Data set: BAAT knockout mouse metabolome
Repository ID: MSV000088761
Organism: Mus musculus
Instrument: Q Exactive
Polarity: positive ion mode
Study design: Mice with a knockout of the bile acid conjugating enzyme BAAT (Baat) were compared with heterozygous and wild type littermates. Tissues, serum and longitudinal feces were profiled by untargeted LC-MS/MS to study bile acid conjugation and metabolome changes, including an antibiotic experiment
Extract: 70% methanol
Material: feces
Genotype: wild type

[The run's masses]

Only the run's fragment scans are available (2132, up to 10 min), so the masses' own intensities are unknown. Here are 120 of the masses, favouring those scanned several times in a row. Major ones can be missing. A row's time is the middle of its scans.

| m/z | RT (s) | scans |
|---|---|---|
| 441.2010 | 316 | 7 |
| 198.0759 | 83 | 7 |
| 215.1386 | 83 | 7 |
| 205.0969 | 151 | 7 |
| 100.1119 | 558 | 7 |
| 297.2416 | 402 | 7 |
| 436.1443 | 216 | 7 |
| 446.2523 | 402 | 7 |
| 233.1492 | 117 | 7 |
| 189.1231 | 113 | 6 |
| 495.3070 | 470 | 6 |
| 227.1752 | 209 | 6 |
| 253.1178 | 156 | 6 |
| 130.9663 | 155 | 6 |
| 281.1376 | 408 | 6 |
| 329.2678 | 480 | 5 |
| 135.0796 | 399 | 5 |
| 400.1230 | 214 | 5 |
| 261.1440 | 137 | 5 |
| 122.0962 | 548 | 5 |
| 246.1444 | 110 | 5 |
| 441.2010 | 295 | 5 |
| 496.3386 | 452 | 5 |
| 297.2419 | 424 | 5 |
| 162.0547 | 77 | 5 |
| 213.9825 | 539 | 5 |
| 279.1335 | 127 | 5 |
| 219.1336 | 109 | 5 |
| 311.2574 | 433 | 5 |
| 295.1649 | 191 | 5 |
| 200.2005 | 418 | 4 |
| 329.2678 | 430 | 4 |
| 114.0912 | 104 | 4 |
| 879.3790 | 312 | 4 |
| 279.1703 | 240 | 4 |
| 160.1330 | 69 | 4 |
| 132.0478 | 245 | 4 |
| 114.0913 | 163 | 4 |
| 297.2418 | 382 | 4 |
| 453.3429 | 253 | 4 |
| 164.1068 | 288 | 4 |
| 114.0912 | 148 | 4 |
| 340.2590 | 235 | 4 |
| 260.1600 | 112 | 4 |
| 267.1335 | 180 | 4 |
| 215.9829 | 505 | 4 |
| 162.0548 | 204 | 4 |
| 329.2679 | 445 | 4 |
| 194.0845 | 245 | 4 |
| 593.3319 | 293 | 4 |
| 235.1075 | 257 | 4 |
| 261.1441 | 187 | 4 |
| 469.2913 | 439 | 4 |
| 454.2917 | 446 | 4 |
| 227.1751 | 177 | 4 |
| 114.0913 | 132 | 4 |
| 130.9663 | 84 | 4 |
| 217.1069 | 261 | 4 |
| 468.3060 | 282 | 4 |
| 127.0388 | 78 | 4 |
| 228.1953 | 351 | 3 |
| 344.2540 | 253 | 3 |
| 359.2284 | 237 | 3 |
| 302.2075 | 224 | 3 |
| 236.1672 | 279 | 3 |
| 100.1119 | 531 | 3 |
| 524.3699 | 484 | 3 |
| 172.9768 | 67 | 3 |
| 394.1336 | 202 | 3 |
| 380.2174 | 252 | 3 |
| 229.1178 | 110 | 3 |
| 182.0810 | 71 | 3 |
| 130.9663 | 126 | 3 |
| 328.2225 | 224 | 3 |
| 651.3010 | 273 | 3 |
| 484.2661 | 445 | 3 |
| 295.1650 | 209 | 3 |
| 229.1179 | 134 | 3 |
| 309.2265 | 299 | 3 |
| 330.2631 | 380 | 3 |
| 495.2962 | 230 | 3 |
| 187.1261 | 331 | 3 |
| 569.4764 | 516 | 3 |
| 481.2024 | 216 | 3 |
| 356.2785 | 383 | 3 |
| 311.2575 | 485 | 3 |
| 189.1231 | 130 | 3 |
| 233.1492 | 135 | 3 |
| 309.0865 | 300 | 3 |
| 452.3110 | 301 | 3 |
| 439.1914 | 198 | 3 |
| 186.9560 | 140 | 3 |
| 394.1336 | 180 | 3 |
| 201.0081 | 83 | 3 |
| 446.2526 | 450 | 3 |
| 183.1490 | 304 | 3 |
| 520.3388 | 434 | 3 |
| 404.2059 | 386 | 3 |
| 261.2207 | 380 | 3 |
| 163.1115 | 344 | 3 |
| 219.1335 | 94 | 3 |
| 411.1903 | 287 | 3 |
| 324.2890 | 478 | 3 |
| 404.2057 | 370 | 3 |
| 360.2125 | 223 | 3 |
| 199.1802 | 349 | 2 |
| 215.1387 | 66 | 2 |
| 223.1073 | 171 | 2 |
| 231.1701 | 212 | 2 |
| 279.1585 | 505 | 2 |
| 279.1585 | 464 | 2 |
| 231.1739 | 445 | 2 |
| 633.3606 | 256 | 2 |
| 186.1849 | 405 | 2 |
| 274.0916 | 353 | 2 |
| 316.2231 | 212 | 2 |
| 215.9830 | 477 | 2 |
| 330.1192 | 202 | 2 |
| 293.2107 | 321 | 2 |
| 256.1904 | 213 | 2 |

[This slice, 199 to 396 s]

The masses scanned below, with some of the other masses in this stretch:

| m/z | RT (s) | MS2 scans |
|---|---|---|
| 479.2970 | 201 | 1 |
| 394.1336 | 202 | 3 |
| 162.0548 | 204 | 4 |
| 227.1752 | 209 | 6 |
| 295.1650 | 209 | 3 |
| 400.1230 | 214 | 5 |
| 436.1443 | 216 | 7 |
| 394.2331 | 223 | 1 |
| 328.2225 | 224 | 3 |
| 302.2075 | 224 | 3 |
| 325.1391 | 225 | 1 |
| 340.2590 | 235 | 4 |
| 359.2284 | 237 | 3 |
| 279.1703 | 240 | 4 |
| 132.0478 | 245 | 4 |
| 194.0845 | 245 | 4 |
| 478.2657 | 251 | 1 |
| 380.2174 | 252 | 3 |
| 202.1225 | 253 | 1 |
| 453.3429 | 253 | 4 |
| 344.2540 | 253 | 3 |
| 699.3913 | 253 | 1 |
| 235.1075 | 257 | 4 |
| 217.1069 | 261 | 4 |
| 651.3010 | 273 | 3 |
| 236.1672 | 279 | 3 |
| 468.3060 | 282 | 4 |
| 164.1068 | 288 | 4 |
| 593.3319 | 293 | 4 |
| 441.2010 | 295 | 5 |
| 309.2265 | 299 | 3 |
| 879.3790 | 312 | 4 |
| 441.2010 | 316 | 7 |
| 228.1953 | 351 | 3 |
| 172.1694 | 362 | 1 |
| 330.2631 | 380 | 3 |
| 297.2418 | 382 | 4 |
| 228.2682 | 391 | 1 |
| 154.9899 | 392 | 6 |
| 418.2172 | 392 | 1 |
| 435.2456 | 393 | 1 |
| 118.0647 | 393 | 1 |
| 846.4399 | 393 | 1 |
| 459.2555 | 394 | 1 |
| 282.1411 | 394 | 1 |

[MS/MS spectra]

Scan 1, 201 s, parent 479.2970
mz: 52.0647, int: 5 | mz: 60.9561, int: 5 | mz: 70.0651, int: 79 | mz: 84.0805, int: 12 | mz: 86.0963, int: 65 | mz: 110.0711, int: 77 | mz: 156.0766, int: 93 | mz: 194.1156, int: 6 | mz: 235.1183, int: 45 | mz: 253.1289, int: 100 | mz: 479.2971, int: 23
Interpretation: Composition C23H39N6O5+; not identified further. Confidence 0.99. Class: Polypeptides.
Fragment ions:
  479.2971 precursor
  253.1289 C11H17N4O3+
  235.1183 C11H15N4O2+
  156.0766 C6H10N3O2+
  110.0711 C5H8N3+
  86.0963 C5H12N+
  84.0805 C5H10N+
  70.0651 C4H8N+

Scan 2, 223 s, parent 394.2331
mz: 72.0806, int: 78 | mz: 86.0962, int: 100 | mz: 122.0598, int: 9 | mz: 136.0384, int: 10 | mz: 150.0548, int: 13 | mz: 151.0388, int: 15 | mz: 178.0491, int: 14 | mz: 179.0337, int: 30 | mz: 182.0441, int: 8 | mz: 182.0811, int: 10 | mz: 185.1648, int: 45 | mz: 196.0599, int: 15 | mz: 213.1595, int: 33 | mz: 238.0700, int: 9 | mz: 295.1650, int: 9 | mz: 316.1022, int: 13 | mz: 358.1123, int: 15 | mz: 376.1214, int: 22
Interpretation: Ion C20H32N3O5+, likely [M+H]+ of C20H31N3O5; structure open. Confidence 0.98. Class: Polypeptides.
Chance of each structure for C20H31N3O5 [M+H]+:
  Val-Leu-Tyr, CC(C)CC(NC(=O)C(N)C(C)C)C(=O)NC(Cc1ccc(O)cc1)C(=O)O (0.26)
  not listed (0.74)
Fragment ions:
  295.1650 C15H23N2O4+ (C5H9NO lost)
  238.0700 C11H12NO5+
  213.1595 C11H21N2O2+
  196.0599 C9H10NO4+
  185.1648 C10H21N2O+
  182.0811 C9H12NO3+
  182.0441 C8H8NO4+
  179.0337 C9H7O4+
  178.0491 C9H8NO3+
  151.0388 C8H7O3+
  150.0548 C8H8NO2+
  136.0384 C7H6NO2+
  122.0598 C7H8NO+
  86.0962 C5H12N+
  72.0806 C4H10N+

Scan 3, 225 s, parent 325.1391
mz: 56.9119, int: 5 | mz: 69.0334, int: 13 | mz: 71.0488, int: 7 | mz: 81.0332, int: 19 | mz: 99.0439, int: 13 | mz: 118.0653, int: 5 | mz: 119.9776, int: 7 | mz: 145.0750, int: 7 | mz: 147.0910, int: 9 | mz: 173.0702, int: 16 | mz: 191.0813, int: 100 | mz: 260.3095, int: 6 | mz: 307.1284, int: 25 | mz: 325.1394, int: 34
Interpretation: Composition C15H21N2O6+; not identified further. Confidence 1.00. Class: Diazanaphthalenes.
Fragment ions:
  325.1394 precursor
  307.1284 C15H19N2O5+ (H2O lost)
  191.0813 C10H11N2O2+
  173.0702 C10H9N2O+
  147.0910 C9H11N2+
  145.0750 C9H9N2+
  118.0653 C8H8N+
  99.0439 C5H7O2+
  81.0332 C5H5O+
  71.0488 C4H7O+
  69.0334 C4H5O+

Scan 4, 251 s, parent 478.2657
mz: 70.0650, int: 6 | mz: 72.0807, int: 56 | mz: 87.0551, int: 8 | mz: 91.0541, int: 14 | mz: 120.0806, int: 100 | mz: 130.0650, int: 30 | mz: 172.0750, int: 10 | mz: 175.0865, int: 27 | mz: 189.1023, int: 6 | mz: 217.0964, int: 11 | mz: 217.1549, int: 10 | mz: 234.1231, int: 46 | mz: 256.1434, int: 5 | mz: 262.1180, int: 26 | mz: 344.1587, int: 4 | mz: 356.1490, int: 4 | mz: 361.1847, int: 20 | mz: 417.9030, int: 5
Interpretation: Ion C23H36N5O6+, likely [M+H]+ of C23H35N5O6; structure open. Confidence 0.95. Class: Polypeptides.
Chance of each structure for C23H35N5O6 [M+H]+:
  CC(C)C(NC(=O)C(NC(=O)C(Cc1ccccc1)NC(=O)C(N)CC(N)=O)C(C)C)C(=O)O (in silico) (0.22)
  not listed (0.78)
Fragment ions:
  356.1490 C20H22NO5+
  344.1587 C18H22N3O4+
  262.1180 C13H16N3O3+
  256.1434 C15H18N3O+
  234.1231 C12H16N3O2+
  217.1549 C10H21N2O3+
  217.0964 C12H13N2O2+
  189.1023 C11H13N2O+
  175.0865 C10H11N2O+
  172.0750 C11H10NO+
  130.0650 C9H8N+
  120.0806 C8H10N+
  91.0541 C7H7+
  87.0551 C3H7N2O+
  72.0807 C4H10N+
  70.0650 C4H8N+

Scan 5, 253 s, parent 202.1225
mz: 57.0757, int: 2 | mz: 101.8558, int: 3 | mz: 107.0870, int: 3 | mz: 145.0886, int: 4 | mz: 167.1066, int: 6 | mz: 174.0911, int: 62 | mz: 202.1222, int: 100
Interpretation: Composition C13H16NO+; not identified further. Confidence 0.99. Class: Quinolines and derivatives.
Chance of each structure for C13H15NO [M+H]+:
  6-ethoxy-2,4-dimethylquinoline, CCOc1ccc2nc(C)cc(C)c2c1 (0.21)
  not listed (0.79)
Fragment ions:
  202.1222 precursor
  174.0911 C11H12NO+ (C2H4 lost)

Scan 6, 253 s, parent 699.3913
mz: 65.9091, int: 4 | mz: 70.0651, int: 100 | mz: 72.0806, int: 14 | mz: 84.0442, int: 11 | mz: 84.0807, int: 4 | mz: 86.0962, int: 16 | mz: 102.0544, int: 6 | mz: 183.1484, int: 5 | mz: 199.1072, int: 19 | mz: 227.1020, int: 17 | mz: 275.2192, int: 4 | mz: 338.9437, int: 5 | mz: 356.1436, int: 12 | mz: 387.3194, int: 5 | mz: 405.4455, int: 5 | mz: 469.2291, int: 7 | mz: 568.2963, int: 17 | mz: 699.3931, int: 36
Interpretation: Ion C32H55N6O11+, likely [M+H]+ of C32H54N6O11; structure open. Confidence 0.95.
Fragment ions:
  699.3931 precursor
  568.2963 C26H42N5O9+
  469.2291 C21H33N4O8+
  275.2192 C11H27N6O2+
  227.1020 C10H15N2O4+
  199.1072 C9H15N2O3+
  183.1484 C10H19N2O+
  102.0544 C4H8NO2+
  86.0962 C5H12N+
  84.0807 C5H10N+
  84.0442 C4H6NO+
  72.0806 C4H10N+
  70.0651 C4H8N+

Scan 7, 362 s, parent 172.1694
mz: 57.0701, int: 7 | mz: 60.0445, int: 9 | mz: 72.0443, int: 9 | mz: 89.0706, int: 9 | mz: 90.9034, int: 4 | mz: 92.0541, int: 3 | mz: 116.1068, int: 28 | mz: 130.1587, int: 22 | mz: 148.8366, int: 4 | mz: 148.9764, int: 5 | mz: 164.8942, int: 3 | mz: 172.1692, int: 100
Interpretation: Ion C10H22NO+, likely [M+H]+ of C10H21NO; structure open. Confidence 0.98. Class: Carboxylic acids and derivatives.
Chance of each structure for C10H21NO [M+H]+:
  N,N-Dibutylacetamide, CCCCN(CCCC)C(C)=O (0.50)
  not listed (0.50)
Fragment ions:
  172.1692 precursor
  130.1587 C8H20N+ (C2H2O lost)
  116.1068 C6H14NO+ (C4H8 lost)
  72.0443 C3H6NO+
  60.0445 C2H6NO+
  57.0701 C4H9+

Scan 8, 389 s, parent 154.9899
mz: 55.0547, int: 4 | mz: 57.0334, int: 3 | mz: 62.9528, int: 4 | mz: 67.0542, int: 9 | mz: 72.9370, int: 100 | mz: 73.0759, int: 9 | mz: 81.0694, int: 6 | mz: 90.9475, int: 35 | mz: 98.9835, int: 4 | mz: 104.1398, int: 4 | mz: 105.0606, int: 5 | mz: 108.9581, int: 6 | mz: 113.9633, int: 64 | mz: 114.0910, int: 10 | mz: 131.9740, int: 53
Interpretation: Likely iron adduct ion: FeC4H7N2O+. Confidence 0.95.

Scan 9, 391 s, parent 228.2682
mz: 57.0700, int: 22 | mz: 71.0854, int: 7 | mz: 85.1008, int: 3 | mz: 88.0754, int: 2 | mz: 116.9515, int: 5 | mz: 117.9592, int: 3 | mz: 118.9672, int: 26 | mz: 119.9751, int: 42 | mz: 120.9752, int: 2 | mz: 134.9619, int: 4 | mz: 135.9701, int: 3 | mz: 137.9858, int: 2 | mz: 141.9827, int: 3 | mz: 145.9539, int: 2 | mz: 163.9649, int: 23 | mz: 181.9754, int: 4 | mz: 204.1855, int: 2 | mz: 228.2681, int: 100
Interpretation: Ion formula probably C15H34N+.

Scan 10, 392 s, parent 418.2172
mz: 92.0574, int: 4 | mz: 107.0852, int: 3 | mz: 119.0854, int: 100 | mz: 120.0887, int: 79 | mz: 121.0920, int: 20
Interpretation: Small ions: 119.0854 C9H11+. Formula candidates: C18H32N3O8+ 0.32. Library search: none.

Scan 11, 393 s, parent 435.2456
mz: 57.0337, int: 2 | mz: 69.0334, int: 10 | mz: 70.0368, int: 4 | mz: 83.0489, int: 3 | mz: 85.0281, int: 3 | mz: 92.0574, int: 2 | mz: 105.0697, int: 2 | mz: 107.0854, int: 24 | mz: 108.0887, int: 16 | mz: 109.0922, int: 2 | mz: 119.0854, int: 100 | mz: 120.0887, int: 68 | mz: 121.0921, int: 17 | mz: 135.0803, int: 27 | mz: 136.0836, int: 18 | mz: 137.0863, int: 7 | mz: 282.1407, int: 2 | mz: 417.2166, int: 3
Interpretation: Small ions: 135.0803 C9H11O+, 119.0854 C9H11+, 107.0854 C8H11+, 69.0334 C4H5O+. Formula candidates: C18H35N4O8+ 0.11. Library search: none.

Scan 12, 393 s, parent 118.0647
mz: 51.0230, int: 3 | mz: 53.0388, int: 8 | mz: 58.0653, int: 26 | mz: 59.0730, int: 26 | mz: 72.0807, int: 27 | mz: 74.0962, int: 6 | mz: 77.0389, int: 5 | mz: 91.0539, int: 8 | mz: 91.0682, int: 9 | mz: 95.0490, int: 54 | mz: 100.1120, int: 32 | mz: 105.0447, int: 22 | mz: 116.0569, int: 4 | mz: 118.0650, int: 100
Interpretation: Composition C8H8N+; not identified further.

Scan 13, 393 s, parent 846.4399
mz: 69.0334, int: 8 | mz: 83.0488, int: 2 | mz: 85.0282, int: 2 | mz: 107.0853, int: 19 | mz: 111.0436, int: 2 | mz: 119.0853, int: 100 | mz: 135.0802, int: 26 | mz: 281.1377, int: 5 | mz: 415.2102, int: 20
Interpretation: Ion formula probably C48H64NO12+. This ion alone may not settle the call. Confidence 0.55.
Fragment ions:
  415.2102 C24H31O6+
  281.1377 C15H21O5+
  135.0802 C9H11O+
  119.0853 C9H11+
  107.0853 C8H11+
  69.0334 C4H5O+

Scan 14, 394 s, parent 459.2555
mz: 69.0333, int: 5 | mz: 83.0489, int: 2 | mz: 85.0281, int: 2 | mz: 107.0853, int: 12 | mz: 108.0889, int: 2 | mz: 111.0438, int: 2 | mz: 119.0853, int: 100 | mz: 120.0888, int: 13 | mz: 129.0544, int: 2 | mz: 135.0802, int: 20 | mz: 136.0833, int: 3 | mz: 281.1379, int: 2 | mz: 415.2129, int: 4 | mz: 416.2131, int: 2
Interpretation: Likely the lipid MGMG 12:0 (C21H40O9, [M+Na]+). This ion alone may not settle the call. Confidence 0.73.
Fragment ions:
  135.0802 C9H11O+
  119.0853 C9H11+
  107.0853 C8H11+
  69.0333 C4H5O+

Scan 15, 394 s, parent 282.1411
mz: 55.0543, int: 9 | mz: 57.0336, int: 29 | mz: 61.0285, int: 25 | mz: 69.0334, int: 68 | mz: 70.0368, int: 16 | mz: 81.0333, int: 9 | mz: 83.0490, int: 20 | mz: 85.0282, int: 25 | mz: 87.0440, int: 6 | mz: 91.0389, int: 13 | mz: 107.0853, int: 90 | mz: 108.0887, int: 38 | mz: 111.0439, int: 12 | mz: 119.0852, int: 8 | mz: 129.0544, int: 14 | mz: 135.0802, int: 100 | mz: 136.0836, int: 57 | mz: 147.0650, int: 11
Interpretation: Composition C15H21O5+; not identified further. What was isolated is the M+1 isotope of that ion. Confidence 0.96.

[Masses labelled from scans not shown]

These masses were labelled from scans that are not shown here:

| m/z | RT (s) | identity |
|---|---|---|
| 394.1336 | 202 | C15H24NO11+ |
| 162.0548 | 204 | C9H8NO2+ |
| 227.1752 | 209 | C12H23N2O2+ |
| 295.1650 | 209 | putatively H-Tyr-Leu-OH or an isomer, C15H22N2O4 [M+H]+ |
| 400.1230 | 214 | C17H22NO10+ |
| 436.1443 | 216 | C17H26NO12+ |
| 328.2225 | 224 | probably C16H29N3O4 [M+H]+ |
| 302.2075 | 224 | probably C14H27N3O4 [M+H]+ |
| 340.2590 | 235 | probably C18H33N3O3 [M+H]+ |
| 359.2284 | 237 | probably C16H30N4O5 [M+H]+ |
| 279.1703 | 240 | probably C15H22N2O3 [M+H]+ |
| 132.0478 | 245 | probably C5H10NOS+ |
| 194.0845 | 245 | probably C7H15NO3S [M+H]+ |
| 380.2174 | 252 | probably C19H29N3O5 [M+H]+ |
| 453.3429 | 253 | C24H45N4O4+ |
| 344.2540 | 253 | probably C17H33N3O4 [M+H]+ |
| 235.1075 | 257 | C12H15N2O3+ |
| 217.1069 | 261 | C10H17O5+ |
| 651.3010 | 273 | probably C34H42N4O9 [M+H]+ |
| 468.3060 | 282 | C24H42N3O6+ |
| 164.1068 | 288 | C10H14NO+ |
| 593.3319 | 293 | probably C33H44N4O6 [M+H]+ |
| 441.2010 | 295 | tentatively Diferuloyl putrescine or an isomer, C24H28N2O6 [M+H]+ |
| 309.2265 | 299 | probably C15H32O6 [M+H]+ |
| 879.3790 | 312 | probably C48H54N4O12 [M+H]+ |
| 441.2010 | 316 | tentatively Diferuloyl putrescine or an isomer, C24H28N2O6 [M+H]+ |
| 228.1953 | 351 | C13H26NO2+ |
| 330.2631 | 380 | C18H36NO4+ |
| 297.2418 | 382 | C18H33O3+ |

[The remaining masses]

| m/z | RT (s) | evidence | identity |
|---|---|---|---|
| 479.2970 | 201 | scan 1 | C23H39N6O5+ |
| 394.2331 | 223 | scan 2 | probably C20H31N3O5 [M+H]+ |
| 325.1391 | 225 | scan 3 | C15H21N2O6+ |
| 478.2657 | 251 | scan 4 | probably C23H35N5O6 [M+H]+ |
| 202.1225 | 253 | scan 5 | C13H16NO+ |
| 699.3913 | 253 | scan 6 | probably C32H54N6O11 [M+H]+ |
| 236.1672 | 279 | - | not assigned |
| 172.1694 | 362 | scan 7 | probably C10H21NO [M+H]+ |
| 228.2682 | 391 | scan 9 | tentatively C15H34N+ |
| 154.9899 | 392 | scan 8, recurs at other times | probably an iron adduct ion (perhaps background, or a peak's tail) |
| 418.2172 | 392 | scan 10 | not assigned |
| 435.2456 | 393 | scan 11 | not assigned |
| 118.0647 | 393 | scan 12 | probably C8H8N+ |
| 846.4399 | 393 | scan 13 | tentatively C48H64NO12+ |
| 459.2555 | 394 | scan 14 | likely MGMG 12:0, C21H40O9 [M+Na]+ |
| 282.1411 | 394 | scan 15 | perhaps an isotope peak of C15H21O5+ |